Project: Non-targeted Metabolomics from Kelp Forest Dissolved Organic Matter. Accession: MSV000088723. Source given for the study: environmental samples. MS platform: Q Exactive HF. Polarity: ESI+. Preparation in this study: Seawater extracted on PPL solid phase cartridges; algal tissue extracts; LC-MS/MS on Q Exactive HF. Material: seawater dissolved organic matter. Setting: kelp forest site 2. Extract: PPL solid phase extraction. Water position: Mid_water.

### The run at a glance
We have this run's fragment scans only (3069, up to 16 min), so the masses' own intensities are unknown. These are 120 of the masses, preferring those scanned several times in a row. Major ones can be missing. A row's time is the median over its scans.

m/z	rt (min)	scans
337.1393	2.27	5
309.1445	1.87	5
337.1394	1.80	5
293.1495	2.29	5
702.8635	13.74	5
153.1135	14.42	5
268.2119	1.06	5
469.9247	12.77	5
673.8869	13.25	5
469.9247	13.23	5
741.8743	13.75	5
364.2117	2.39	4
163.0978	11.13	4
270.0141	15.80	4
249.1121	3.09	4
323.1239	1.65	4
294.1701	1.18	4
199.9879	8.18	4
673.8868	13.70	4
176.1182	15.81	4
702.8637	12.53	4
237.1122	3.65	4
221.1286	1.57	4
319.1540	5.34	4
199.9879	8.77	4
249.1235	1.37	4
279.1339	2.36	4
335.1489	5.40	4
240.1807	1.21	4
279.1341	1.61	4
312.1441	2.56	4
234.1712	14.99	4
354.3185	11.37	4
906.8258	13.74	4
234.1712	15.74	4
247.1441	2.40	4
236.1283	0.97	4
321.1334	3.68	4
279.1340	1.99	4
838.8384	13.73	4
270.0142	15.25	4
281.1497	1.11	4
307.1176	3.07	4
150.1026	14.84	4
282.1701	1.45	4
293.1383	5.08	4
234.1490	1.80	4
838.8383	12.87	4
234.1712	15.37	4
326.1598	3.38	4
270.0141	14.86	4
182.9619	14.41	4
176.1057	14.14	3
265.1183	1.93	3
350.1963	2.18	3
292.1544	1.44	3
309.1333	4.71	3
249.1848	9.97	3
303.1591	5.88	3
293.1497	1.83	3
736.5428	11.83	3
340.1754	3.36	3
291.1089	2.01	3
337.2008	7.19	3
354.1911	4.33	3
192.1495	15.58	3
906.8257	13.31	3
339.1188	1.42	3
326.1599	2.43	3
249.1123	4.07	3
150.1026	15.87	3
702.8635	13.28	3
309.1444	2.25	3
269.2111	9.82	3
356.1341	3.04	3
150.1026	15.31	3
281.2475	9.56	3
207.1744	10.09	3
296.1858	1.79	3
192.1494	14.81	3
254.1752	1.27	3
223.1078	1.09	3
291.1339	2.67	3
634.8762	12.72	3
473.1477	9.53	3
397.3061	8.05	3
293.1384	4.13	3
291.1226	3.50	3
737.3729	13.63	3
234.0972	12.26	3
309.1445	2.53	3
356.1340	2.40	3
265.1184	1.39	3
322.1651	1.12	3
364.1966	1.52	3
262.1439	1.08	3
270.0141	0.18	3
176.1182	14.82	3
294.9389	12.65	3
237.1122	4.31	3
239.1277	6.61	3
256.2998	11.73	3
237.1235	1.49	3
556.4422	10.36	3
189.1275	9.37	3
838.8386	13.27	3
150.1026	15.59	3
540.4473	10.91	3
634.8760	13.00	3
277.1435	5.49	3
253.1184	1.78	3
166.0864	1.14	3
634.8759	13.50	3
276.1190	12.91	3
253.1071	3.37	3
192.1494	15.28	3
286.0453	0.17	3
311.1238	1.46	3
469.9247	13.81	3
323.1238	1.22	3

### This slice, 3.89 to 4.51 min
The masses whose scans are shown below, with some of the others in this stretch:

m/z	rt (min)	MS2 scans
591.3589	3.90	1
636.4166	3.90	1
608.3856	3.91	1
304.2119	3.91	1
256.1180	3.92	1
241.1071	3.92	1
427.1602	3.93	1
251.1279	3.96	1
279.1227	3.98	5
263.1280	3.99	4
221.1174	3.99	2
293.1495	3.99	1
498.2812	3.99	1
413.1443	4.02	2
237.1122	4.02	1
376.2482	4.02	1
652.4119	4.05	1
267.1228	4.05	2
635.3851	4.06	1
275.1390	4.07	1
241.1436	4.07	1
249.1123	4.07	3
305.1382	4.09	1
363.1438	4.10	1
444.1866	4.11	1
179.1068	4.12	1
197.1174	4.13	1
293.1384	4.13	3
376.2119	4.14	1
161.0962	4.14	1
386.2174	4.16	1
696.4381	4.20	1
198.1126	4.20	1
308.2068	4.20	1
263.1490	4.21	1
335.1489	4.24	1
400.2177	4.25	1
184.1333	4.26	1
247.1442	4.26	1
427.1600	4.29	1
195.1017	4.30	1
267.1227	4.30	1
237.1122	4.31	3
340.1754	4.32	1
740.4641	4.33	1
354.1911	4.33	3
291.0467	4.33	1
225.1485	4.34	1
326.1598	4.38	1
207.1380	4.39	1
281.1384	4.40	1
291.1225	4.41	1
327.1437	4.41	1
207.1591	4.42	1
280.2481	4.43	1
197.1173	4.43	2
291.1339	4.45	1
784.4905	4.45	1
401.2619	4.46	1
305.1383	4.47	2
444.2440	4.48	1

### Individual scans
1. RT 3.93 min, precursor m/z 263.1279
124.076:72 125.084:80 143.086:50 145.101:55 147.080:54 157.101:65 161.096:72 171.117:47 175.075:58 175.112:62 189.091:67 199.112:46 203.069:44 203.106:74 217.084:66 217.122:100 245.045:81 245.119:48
Losses from the precursor: H2O to 245.119, CH2O2 to 217.122, CH2O2 + H2O to 199.112. Small ions: 171.117 C13H15+, 161.096 C11H13O+, 157.101 C12H13+, 145.101 C11H13+, 143.086 C11H11+, 124.076 C7H10NO+.

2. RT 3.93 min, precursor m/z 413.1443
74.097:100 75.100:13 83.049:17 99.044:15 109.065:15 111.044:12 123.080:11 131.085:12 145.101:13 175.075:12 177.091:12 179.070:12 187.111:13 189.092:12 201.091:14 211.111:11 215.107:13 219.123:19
Ion formula probably C19H25O10+.
Structure candidates for C19H24O10 [M+H]+, most likely first: CC=CC(OC(C)=O)C(C=CC(=O)OCC1COC(=O)C1OC(C)=O)OC(C)=O, p=0.10; none of these, p=0.90
Annotated peaks: 219.123: C10H19O5+ (loss of C9H6O5); 215.107: C14H15O2+ (loss of C5H10O8); 201.091: C13H13O2+; 189.092: C12H13O2+; 187.111: C13H15O+; 179.070: C10H11O3+; 177.091: C11H13O2+; 145.101: C11H13+; 131.085: C10H11+; 123.080: C8H11O+; 111.044: C6H7O2+; 109.065: C7H9O+; 99.044: C5H7O2+; 83.049: C5H7O+

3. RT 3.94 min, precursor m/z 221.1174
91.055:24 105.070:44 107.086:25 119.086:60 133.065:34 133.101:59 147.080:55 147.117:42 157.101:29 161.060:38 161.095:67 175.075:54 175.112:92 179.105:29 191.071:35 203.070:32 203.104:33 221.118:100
Likely formula C13H16O3 ([M+H]+, ion C13H17O3+).
Annotated peaks: 221.118: precursor; 191.071: C11H11O3+ (loss of C2H6); 175.112: C12H15O+ (loss of CH2O2); 175.075: C11H11O2+ (loss of C2H6O); 161.060: C10H9O2+ (loss of C3H8O); 157.101: C12H13+ (loss of CH2O2 + H2O); 147.117: C11H15+ (loss of C2H2O3); 147.080: C10H11O+ (loss of C3H6O2); 133.101: C10H13+ (loss of C3H4O3); 133.065: C9H9O+ (loss of C4H8O2); 119.086: C9H11+ (loss of C4H6O3); 107.086: C8H11+ (loss of C5H6O3); 105.070: C8H9+ (loss of C5H8O3); 91.055: C7H7+ (loss of C6H10O3)

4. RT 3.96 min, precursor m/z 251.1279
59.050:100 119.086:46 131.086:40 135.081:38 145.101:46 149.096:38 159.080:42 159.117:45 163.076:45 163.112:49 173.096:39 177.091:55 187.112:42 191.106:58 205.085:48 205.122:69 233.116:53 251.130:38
Likely formula C14H18O4 ([M+H]+, ion C14H19O4+).
Annotated peaks: 251.130: precursor; 205.122: C13H17O2+ (loss of CH2O2); 191.106: C12H15O2+ (loss of C2H4O2); 187.112: C13H15O+ (loss of CH2O2 + H2O); 177.091: C11H13O2+ (loss of C3H6O2); 173.096: C12H13O+ (loss of C2H6O3); 163.112: C11H15O+ (loss of C3H4O3); 163.076: C10H11O2+ (loss of C4H8O2); 159.117: C12H15+ (loss of C2H4O4); 159.080: C11H11O+ (loss of C3H8O3); 149.096: C10H13O+ (loss of C4H6O3); 145.101: C11H13+ (loss of C3H6O4); 135.081: C9H11O+ (loss of C5H8O3); 131.086: C10H11+ (loss of C4H8O4); 119.086: C9H11+ (loss of C5H8O4); 59.050: C3H7O+ (loss of C11H12O3)

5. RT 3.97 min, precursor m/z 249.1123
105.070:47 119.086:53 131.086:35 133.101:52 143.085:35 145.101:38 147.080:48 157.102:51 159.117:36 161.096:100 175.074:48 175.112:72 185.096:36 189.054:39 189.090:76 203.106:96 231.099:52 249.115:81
Losses from the precursor: CH2O2 to 203.106, CH2O2 + H2O to 185.096, C2H2O3 to 175.112. Small ions: 161.096 C11H13O+, 159.117 C12H15+, 157.102 C12H13+, 145.101 C11H13+, 133.101 C10H13+, 131.086 C10H11+, 119.086 C9H11+, 105.070 C8H9+.

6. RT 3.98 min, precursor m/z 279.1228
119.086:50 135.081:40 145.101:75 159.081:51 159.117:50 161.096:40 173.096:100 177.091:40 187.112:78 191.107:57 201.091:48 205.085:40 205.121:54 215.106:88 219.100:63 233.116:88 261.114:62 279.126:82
Losses from the precursor: H2O to 261.114, CH2O2 + H2O to 215.106. Small ions: 173.096 C12H13O+, 159.117 C12H15+, 159.081 C11H11O+, 145.101 C11H13+, 135.081 C9H11O+, 119.086 C9H11+.

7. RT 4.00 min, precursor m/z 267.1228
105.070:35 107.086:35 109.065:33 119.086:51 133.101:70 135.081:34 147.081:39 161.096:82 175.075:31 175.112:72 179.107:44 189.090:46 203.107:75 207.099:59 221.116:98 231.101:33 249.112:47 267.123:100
Likely formula C14H18O5 ([M+H]+, ion C14H19O5+).
Structure candidates for C14H18O5 [M+H]+, most likely first: CC1C(=O)OC2C(=O)C3(CCC(=O)O3)C(C)CCC12, p=0.18; none of these, p=0.82
Annotated peaks: 267.123: precursor; 249.112: C14H17O4+ (loss of H2O); 203.107: C13H15O2+ (loss of CH2O2 + H2O); 179.107: C11H15O2+ (loss of C3H4O3); 175.112: C12H15O+ (loss of C2H4O4); 175.075: C11H11O2+ (loss of C3H8O3); 161.096: C11H13O+ (loss of C3H6O4); 147.081: C10H11O+ (loss of C4H8O4); 135.081: C9H11O+ (loss of C5H8O4); 133.101: C10H13+ (loss of C4H6O5); 119.086: C9H11+ (loss of C5H8O5); 109.065: C7H9O+ (loss of C7H10O4); 107.086: C8H11+ (loss of C6H8O5); 105.070: C8H9+ (loss of C6H10O5)

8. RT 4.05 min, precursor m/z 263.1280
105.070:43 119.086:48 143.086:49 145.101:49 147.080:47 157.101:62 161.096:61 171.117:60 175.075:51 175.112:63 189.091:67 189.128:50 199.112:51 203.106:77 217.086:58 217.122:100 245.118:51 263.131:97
Losses from the precursor: H2O to 245.118, CH2O2 to 217.122, C2H6O to 217.086, CH2O2 + H2O to 199.112. Small ions: 157.101 C12H13+, 145.101 C11H13+, 143.086 C11H11+, 119.086 C9H11+, 105.070 C8H9+.

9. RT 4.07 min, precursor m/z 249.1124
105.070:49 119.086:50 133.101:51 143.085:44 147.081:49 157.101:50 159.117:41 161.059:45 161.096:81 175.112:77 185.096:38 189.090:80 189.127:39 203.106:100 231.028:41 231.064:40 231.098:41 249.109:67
Appears at about the same time as scan 7, and together they fit one molecule, C14H18O5, as [M+H]+ there and [M+H-H2O]+ here. Without that clue: Losses from the precursor: CH2O2 to 203.106, CH2O2 + H2O to 185.096, C2H2O3 to 175.112. Small ions: 161.096 C11H13O+, 159.117 C12H15+, 157.101 C12H13+, 133.101 C10H13+, 119.086 C9H11+, 105.070 C8H9+.

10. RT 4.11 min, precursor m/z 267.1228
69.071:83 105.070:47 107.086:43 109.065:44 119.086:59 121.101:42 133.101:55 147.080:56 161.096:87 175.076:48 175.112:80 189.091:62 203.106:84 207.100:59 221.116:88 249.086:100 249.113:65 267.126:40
Likely formula C14H18O5 ([M+H]+, ion C14H19O5+).
Structure candidates for C14H18O5 [M+H]+, most likely first: CC1C(=O)OC2C(=O)C3(CCC(=O)O3)C(C)CCC12, p=0.18; none of these, p=0.82
Annotated peaks: 267.126: precursor; 249.113: C14H17O4+ (loss of H2O); 203.106: C13H15O2+ (loss of CH2O2 + H2O); 189.091: C12H13O2+ (loss of C2H6O3); 175.112: C12H15O+ (loss of C2H4O4); 175.076: C11H11O2+ (loss of C3H8O3); 161.096: C11H13O+ (loss of C3H6O4); 147.080: C10H11O+ (loss of C4H8O4); 133.101: C10H13+ (loss of C4H6O5); 121.101: C9H13+ (loss of C5H6O5); 119.086: C9H11+ (loss of C5H8O5); 109.065: C7H9O+ (loss of C7H10O4); 107.086: C8H11+ (loss of C6H8O5); 105.070: C8H9+ (loss of C6H10O5); 69.071: C5H9+ (loss of C9H10O5)

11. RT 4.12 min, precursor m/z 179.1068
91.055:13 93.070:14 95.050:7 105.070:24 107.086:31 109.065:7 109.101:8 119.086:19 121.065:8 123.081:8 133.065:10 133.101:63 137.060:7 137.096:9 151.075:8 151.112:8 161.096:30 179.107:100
Level 3: related to the [M+H-2H2O]+ ion of Dihydrojasmonic Acid, CCCCCC1C(=O)CCC1CC(=O)O, with +O -CH2 (+1.9793 Da). Ion formula C11H15O2+. The scaffold is a hypothesis.
Annotated peaks: 179.107: precursor; 161.096: C11H13O+ (loss of H2O); 151.112: C10H15O+ (loss of CO); 151.075: C9H11O2+ (loss of C2H4); 137.096: C9H13O+ (loss of C2H2O); 137.060: C8H9O2+ (loss of C3H6); 133.101: C10H13+ (loss of CH2O2); 133.065: C9H9O+ (loss of C2H6O); 123.081: C8H11O+ (loss of C3H4O); 121.065: C8H9O+ (loss of C3H6O); 119.086: C9H11+ (loss of C2H4O2); 109.101: C8H13+ (loss of C3H2O2); 109.065: C7H9O+ (loss of C4H6O); 107.086: C8H11+ (loss of C3H4O2); 105.070: C8H9+ (loss of C3H6O2); 95.050: C6H7O+ (loss of C5H8O); 93.070: C7H9+ (loss of C4H6O2); 91.055: C7H7+ (loss of C4H8O2)

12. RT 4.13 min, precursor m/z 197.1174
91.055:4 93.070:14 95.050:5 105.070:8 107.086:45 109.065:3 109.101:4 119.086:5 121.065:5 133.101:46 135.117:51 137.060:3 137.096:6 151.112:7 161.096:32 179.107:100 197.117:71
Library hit: Loliolide; C11H16O3; [M+H]+; CC1(C)CC(O)CC2(C)OC(=O)C=C12.
Annotated peaks: 197.117: precursor; 179.107: C11H15O2+ (loss of H2O); 161.096: C11H13O+ (loss of 2 H2O); 151.112: C10H15O+ (loss of CH2O2); 137.096: C9H13O+ (loss of C2H4O2); 137.060: C8H9O2+ (loss of C3H8O); 135.117: C10H15+ (loss of CH2O3); 133.101: C10H13+ (loss of CH2O2 + H2O); 121.065: C8H9O+ (loss of C3H8O2); 119.086: C9H11+ (loss of C2H6O3); 109.101: C8H13+ (loss of C3H4O3); 109.065: C7H9O+ (loss of C4H8O2); 107.086: C8H11+ (loss of C3H6O3); 105.070: C8H9+ (loss of C3H8O3); 95.050: C6H7O+ (loss of C5H10O2); 93.070: C7H9+ (loss of C4H8O3); 91.055: C7H7+ (loss of C4H10O3)

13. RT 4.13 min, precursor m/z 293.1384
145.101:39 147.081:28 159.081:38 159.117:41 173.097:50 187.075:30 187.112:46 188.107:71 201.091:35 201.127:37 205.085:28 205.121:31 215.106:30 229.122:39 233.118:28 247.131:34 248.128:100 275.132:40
Losses from the precursor: C2H4O2 to 233.118, C6H10O4 to 147.081. Small ions: 159.117 C12H15+, 145.101 C11H13+.

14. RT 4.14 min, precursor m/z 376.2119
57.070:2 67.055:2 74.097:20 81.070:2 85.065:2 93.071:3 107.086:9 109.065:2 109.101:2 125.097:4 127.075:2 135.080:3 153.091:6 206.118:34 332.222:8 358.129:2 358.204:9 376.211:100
The ion is C21H30NO5+.
Annotated peaks: 376.211: precursor; 332.222: C20H30NO3+ (loss of CO2); 206.118: C12H16NO2+ (loss of C9H14O3); 153.091: C9H13O2+; 135.080: C9H11O+; 127.075: C7H11O2+; 125.097: C8H13O+; 109.101: C8H13+; 109.065: C7H9O+; 107.086: C8H11+; 93.071: C7H9+; 85.065: C5H9O+; 81.070: C6H9+; 74.097: C4H12N+; 67.055: C5H7+; 57.070: C4H9+

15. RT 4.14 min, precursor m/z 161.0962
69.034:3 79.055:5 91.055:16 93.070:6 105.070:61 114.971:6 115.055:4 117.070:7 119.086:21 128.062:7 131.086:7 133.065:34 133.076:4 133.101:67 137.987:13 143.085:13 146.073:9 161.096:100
Appears at about the same time as scan 12, and the two masses fit one molecule, C11H16O3, as [M+H]+ there and [M+H-2H2O]+ here. So this ion is probably C11H13O+.
Annotated peaks: 161.096: precursor; 146.073: C10H10O+•; 143.085: C11H11+ (loss of H2O); 133.101: C10H13+ (loss of CO); 133.065: C9H9O+ (loss of C2H4); 131.086: C10H11+ (loss of CH2O); 119.086: C9H11+ (loss of C2H2O); 117.070: C9H9+ (loss of C2H4O); 115.055: C9H7+ (loss of C2H6O); 105.070: C8H9+ (loss of C3H4O); 93.070: C7H9+ (loss of C4H4O); 91.055: C7H7+ (loss of C4H6O); 79.055: C6H7+ (loss of C5H6O); 69.034: C4H5O+ (loss of C7H8)

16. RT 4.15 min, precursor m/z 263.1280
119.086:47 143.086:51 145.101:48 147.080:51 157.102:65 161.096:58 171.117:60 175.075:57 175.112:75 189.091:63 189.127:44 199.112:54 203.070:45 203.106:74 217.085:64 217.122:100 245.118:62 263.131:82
Losses from the precursor: H2O to 245.118, CH2O2 to 217.122, CH2O2 + H2O to 199.112. Small ions: 161.096 C11H13O+, 157.102 C12H13+, 147.080 C10H11O+, 145.101 C11H13+, 143.086 C11H11+, 119.086 C9H11+.

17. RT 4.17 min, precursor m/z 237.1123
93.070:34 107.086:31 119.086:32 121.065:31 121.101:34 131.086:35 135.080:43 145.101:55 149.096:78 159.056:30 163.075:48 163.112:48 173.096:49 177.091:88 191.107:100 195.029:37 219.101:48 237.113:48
Likely formula C13H16O4 ([M+H]+, ion C13H17O4+).
Structure candidates for C13H16O4 [M+H]+, most likely first: CC1(C)CC(=O)C2=C(C1)OC1OC(=O)CC21C, p=0.07; Furanone B, CCCC1=C(C=CC(=O)O)C(=O)C(=C(C)C)O1, p=0.06; CC1(C)CC(=O)C2=C(C1)OC1(C)OC(=O)CC21, p=0.05; CC(=O)C=CC12OC1(C)C1OC1C(=O)C2(C)C, p=0.04; CCC12OC(=O)CC1(C)C1CC(C=O)=CC1O2, p=0.03; none of these, p=0.75
Annotated peaks: 237.113: precursor; 191.107: C12H15O2+ (loss of CH2O2); 177.091: C11H13O2+ (loss of C2H4O2); 173.096: C12H13O+ (loss of CH2O2 + H2O); 163.112: C11H15O+ (loss of C2H2O3); 163.075: C10H11O2+ (loss of C3H6O2); 149.096: C10H13O+ (loss of C3H4O3); 145.101: C11H13+ (loss of C2H4O4); 135.080: C9H11O+ (loss of C4H6O3); 131.086: C10H11+ (loss of C3H6O4); 121.101: C9H13+ (loss of C4H4O4); 121.065: C8H9O+ (loss of C5H8O3); 119.086: C9H11+ (loss of C4H6O4); 107.086: C8H11+ (loss of C5H6O4); 93.070: C7H9+ (loss of C6H8O4)

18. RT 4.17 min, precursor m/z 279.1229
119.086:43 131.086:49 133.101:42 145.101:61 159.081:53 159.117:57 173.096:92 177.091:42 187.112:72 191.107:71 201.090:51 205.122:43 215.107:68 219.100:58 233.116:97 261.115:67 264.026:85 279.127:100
Losses from the precursor: CH2O2 + H2O to 215.107. Small ions: 173.096 C12H13O+, 159.117 C12H15+, 145.101 C11H13+, 133.101 C10H13+, 131.086 C10H11+, 119.086 C9H11+.

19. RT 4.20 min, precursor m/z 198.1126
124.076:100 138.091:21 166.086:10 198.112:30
Likely formula C10H15NO3 ([M+H]+, ion C10H16NO3+).
Annotated peaks: 198.112: precursor; 166.086: C9H12NO2+ (loss of CH4O); 138.091: C8H12NO+ (loss of C2H4O2); 124.076: C7H10NO+ (loss of C3H6O2)

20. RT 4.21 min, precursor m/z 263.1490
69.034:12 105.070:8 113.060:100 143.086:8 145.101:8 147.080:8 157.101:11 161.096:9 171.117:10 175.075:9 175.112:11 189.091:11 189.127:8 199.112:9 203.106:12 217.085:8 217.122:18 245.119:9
Likely formula C12H22O6 ([M+H]+, ion C12H23O6+).
Structure candidates for C12H22O6 [M+H]+, most likely first: C=C(C)C(=O)OCCOCCOCCOCCO, p=0.05; CC=CC(=O)OCCOCCOCCOCCO, p=0.04; O=C(OCCOCCOCCOCCO)C1CC1 (in silico), p=0.03; none of these, p=0.88
Annotated peaks: 175.075: C11H11O2+; 161.096: C11H13O+; 147.080: C10H11O+; 145.101: C11H13+; 143.086: C11H11+; 113.060: C6H9O2+ (loss of C6H14O4); 105.070: C8H9+; 69.034: C4H5O+ (loss of C8H18O5)

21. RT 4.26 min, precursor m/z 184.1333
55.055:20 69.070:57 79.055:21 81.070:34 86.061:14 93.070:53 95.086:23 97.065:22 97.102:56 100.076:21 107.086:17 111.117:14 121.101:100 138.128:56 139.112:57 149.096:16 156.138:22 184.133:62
The ion is C10H18NO2+.
Annotated peaks: 184.133: precursor; 156.138: C9H18NO+ (loss of CO); 149.096: C10H13O+ (loss of H2O + NH3); 139.112: C9H15O+ (loss of CH3NO); 138.128: C9H16N+ (loss of CH2O2); 121.101: C9H13+ (loss of CH5NO2); 111.117: C8H15+ (loss of C2H3NO2); 107.086: C8H11+ (loss of C2H7NO2); 100.076: C5H10NO+ (loss of C5H8O); 97.102: C7H13+ (loss of C3H5NO2); 97.065: C6H9O+ (loss of C4H9NO); 95.086: C7H11+ (loss of C3H7NO2); 93.070: C7H9+ (loss of C3H9NO2); 86.061: C4H8NO+ (loss of C6H10O); 81.070: C6H9+ (loss of C4H9NO2); 79.055: C6H7+ (loss of C4H11NO2); 69.070: C5H9+ (loss of C5H9NO2); 55.055: C4H7+ (loss of C6H11NO2)

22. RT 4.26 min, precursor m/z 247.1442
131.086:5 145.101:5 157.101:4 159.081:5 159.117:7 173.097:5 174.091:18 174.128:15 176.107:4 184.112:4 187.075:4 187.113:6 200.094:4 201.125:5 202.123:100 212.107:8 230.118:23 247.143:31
The ion is C14H19N2O2+.
Annotated peaks: 247.143: precursor; 230.118: C14H16NO2+ (loss of NH3); 212.107: C14H14NO+ (loss of H2O + NH3); 202.123: C13H16NO+ (loss of CH3NO); 187.113: C13H15O+ (loss of CH4N2O); 174.128: C12H16N+ (loss of C2H3NO2); 174.091: C11H12NO+ (loss of C3H7NO); 173.097: C12H13O+ (loss of C2H6N2O); 159.117: C12H15+ (loss of C2H4N2O2); 159.081: C11H11O+ (loss of C3H8N2O); 157.101: C12H13+ (loss of C2H6N2O2); 145.101: C11H13+ (loss of C3H6N2O2); 131.086: C10H11+ (loss of C4H8N2O2)

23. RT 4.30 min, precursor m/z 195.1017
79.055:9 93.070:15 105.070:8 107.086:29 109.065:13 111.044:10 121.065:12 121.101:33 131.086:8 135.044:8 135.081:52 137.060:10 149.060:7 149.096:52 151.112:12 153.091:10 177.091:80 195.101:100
Level 3: related to the [M+H]+ ion of Terrecyclic Acid, C=C1C(=O)CC2C3CCC(C(=O)O)C12CC3(C)C, with -C4H6 (-54.0470 Da). Ion C11H15O3+, neutral C11H14O3. The link is tentative.
Annotated peaks: 195.101: precursor; 177.091: C11H13O2+ (loss of H2O); 153.091: C9H13O2+ (loss of C2H2O); 149.096: C10H13O+ (loss of CH2O2); 135.081: C9H11O+ (loss of C2H4O2); 131.086: C10H11+ (loss of CH2O2 + H2O); 121.101: C9H13+ (loss of C2H2O3); 121.065: C8H9O+ (loss of C3H6O2); 111.044: C6H7O2+ (loss of C5H8O); 109.065: C7H9O+ (loss of C4H6O2); 107.086: C8H11+ (loss of C3H4O3); 105.070: C8H9+ (loss of C3H6O3); 93.070: C7H9+ (loss of C4H6O3); 79.055: C6H7+ (loss of C5H8O3)

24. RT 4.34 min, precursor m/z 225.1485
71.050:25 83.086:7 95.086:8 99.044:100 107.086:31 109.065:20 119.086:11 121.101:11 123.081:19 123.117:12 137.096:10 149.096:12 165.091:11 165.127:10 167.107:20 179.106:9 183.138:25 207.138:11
The ion is C13H21O3+.
Annotated peaks: 207.138: C13H19O2+ (loss of H2O); 183.138: C11H19O2+ (loss of C2H2O); 179.106: C11H15O2+ (loss of C2H6O); 167.107: C10H15O2+ (loss of C3H6O); 165.127: C11H17O+ (loss of C2H4O2); 165.091: C10H13O2+ (loss of C3H8O); 149.096: C10H13O+ (loss of C3H8O2); 137.096: C9H13O+ (loss of C4H8O2); 123.117: C9H15+ (loss of C4H6O3); 123.081: C8H11O+ (loss of C5H10O2); 121.101: C9H13+ (loss of C4H8O3); 119.086: C9H11+ (loss of C4H10O3); 109.065: C7H9O+ (loss of C6H12O2); 107.086: C8H11+ (loss of C5H10O3); 99.044: C5H7O2+ (loss of C8H14O); 95.086: C7H11+ (loss of C6H10O3); 83.086: C6H11+ (loss of C7H10O3); 71.050: C4H7O+ (loss of C9H14O2)

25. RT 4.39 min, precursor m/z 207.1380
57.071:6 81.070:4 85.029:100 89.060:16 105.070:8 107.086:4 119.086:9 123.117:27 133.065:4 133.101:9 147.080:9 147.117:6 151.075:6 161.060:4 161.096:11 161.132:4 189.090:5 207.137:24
The ion is C13H19O2+.
Annotated peaks: 207.137: precursor; 161.132: C12H17+ (loss of CH2O2); 161.096: C11H13O+ (loss of C2H6O); 151.075: C9H11O2+ (loss of C4H8); 147.117: C11H15+ (loss of C2H4O2); 147.080: C10H11O+ (loss of C3H8O); 133.101: C10H13+ (loss of C3H6O2); 123.117: C9H15+ (loss of C4H4O2); 119.086: C9H11+ (loss of C4H8O2); 107.086: C8H11+ (loss of C5H8O2); 105.070: C8H9+ (loss of C5H10O2); 85.029: C4H5O2+ (loss of C9H14); 57.071: C4H9+ (loss of C9H10O2)

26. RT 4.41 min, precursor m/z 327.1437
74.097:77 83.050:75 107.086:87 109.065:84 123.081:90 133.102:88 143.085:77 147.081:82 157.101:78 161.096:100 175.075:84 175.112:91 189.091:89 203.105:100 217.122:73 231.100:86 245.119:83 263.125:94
Likely formula C16H22O7 ([M+H]+, ion C16H23O7+).
Annotated peaks: 217.122: C14H17O2+ (loss of C2H6O5); 189.091: C12H13O2+ (loss of C4H10O5); 175.112: C12H15O+ (loss of C4H8O6); 175.075: C11H11O2+ (loss of C5H12O5); 161.096: C11H13O+ (loss of C5H10O6); 157.101: C12H13+ (loss of C4H10O7); 147.081: C10H11O+ (loss of C6H12O6); 143.085: C11H11+ (loss of C5H12O7); 133.102: C10H13+ (loss of C6H10O7); 123.081: C8H11O+; 109.065: C7H9O+; 107.086: C8H11+; 83.050: C5H7O+

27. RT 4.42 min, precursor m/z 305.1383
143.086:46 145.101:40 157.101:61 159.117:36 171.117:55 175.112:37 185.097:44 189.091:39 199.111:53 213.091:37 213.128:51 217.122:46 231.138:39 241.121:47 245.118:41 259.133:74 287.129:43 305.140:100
The ion is C17H21O5+.
Annotated peaks: 305.140: precursor; 287.129: C17H19O4+ (loss of H2O); 259.133: C16H19O3+ (loss of CH2O2); 245.118: C15H17O3+ (loss of C2H4O2); 231.138: C15H19O2+ (loss of C2H2O3); 217.122: C14H17O2+ (loss of C3H4O3); 213.128: C15H17O+ (loss of C2H4O4); 213.091: C14H13O2+ (loss of C3H8O3); 199.111: C14H15O+ (loss of C3H6O4); 189.091: C12H13O2+ (loss of C5H8O3); 185.097: C13H13O+ (loss of C4H8O4); 175.112: C12H15O+ (loss of C5H6O4); 171.117: C13H15+ (loss of C4H6O5); 159.117: C12H15+ (loss of C5H6O5); 157.101: C12H13+ (loss of C5H8O5); 145.101: C11H13+ (loss of C6H8O5); 143.086: C11H11+ (loss of C6H10O5)

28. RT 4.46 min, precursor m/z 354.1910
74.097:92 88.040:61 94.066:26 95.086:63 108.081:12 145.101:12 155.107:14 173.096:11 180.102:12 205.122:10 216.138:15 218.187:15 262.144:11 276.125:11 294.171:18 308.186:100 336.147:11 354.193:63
Likely formula C18H27NO6 ([M+H]+, ion C18H28NO6+).
Annotated peaks: 354.193: precursor; 308.186: C17H26NO4+ (loss of CH2O2); 294.171: C16H24NO4+ (loss of C2H4O2); 262.144: C15H20NO3+ (loss of C3H8O3); 216.138: C14H18NO+ (loss of C4H10O5); 205.122: C13H17O2+ (loss of C5H11NO4); 180.102: C10H14NO2+ (loss of C8H14O4); 173.096: C12H13O+ (loss of C6H15NO5); 155.107: C9H15O2+ (loss of C9H13NO4); 145.101: C11H13+; 108.081: C7H10N+; 95.086: C7H11+; 94.066: C6H8N+; 88.040: C3H6NO2+; 74.097: C4H12N+

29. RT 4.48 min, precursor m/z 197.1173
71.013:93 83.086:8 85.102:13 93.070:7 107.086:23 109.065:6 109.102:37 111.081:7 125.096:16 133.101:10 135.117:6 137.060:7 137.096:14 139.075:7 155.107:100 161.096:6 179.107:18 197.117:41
The ion is C11H17O3+.
Annotated peaks: 197.117: precursor; 179.107: C11H15O2+ (loss of H2O); 161.096: C11H13O+ (loss of 2 H2O); 155.107: C9H15O2+ (loss of C2H2O); 139.075: C8H11O2+ (loss of C3H6O); 137.096: C9H13O+ (loss of C2H4O2); 137.060: C8H9O2+ (loss of C3H8O); 135.117: C10H15+ (loss of CH2O3); 133.101: C10H13+ (loss of CH2O2 + H2O); 125.096: C8H13O+ (loss of C3H4O2); 111.081: C7H11O+ (loss of C4H6O2); 109.102: C8H13+ (loss of C3H4O3); 109.065: C7H9O+ (loss of C4H8O2); 107.086: C8H11+ (loss of C3H6O3); 93.070: C7H9+ (loss of C4H8O3); 85.102: C6H13+ (loss of C5H4O3); 83.086: C6H11+ (loss of C5H6O3); 71.013: C3H3O2+ (loss of C8H14O)

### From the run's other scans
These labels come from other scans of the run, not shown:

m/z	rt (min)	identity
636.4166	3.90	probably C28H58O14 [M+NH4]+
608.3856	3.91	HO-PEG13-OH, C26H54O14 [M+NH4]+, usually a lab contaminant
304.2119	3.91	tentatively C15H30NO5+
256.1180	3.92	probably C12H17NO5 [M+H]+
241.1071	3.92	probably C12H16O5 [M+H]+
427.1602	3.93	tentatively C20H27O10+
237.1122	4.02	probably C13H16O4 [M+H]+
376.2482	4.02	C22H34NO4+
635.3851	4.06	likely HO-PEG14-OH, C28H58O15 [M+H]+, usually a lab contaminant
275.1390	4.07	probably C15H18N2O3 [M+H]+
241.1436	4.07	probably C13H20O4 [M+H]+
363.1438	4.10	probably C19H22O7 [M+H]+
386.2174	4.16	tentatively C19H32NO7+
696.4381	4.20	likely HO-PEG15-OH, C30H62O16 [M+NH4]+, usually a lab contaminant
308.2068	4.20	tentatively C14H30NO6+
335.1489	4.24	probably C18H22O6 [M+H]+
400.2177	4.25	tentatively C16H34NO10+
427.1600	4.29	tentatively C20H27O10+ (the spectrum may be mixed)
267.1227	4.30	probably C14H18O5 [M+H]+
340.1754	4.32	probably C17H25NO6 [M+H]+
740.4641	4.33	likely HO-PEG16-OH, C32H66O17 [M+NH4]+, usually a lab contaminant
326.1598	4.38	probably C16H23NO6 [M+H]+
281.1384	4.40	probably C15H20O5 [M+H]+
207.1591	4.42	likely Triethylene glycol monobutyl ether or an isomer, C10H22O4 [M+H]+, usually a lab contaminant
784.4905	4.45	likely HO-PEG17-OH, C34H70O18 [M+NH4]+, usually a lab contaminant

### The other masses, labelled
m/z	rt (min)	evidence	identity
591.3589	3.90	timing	probably [M+H]+ of the molecule that gives 608.3856 (HO-PEG13-OH), usually a lab contaminant
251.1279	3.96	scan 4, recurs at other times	probably C14H18O4 [M+H]+ (perhaps background, or a peak's tail)
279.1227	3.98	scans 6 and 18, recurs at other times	unknown (perhaps background, or a peak's tail)
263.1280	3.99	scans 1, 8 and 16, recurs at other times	unknown (perhaps background, or a peak's tail)
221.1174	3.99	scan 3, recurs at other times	probably C13H16O3 [M+H]+ (perhaps background, or a peak's tail)
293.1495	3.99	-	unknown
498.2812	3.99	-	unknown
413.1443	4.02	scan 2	tentatively C19H25O10+
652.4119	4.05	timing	probably [M+NH4]+ of the molecule that gives 635.3851 (likely HO-PEG14-OH), usually a lab contaminant
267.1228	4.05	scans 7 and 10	probably C14H18O5 [M+H]+
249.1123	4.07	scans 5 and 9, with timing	probably [M+H-H2O]+ of the molecule that gives 267.1228 (C14H18O5)
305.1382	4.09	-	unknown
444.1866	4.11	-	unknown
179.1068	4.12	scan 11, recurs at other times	C11H15O2+ (perhaps background, or a peak's tail)
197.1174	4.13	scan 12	putatively Loliolide, C11H16O3 [M+H]+
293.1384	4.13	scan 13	unknown
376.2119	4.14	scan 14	C21H30NO5+
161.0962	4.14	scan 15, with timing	probably [M+H-2H2O]+ of the molecule that gives 197.1174 (putatively Loliolide)
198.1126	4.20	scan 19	probably C10H15NO3 [M+H]+
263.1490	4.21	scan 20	probably C12H22O6 [M+H]+
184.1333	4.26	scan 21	C10H18NO2+
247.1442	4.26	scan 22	C14H19N2O2+
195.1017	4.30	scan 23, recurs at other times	probably C11H14O3 [M+H]+ (perhaps background, or a peak's tail)
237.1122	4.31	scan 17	probably C13H16O4 [M+H]+
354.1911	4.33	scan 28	probably C18H27NO6 [M+H]+
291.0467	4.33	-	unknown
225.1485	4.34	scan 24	C13H21O3+
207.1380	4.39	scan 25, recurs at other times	C13H19O2+ (perhaps background, or a peak's tail)
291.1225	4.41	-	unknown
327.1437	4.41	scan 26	probably C16H22O7 [M+H]+
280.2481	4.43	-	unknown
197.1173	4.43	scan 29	C11H17O3+
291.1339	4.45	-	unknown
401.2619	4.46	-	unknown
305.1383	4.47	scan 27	C17H21O5+
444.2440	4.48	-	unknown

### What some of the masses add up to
- At 3.91 min, 2 masses probably come from one molecule, HO-PEG13-OH (C26H54O14), usually a lab contaminant: 608.3856 [M+NH4]+ and 591.3589 [M+H]+.
- At 4.05 min, 2 masses probably come from one molecule, C14H18O5: 267.1228 [M+H]+ and 249.1123 [M+H-H2O]+.
- At 4.06 min, 2 masses probably come from one molecule, likely HO-PEG14-OH (C28H58O15), usually a lab contaminant: 635.3851 [M+H]+ and 652.4119 [M+NH4]+.
- At 4.13 min, 2 masses probably come from one molecule, putatively Loliolide (C11H16O3): 197.1174 [M+H]+ and 161.0962 [M+H-2H2O]+.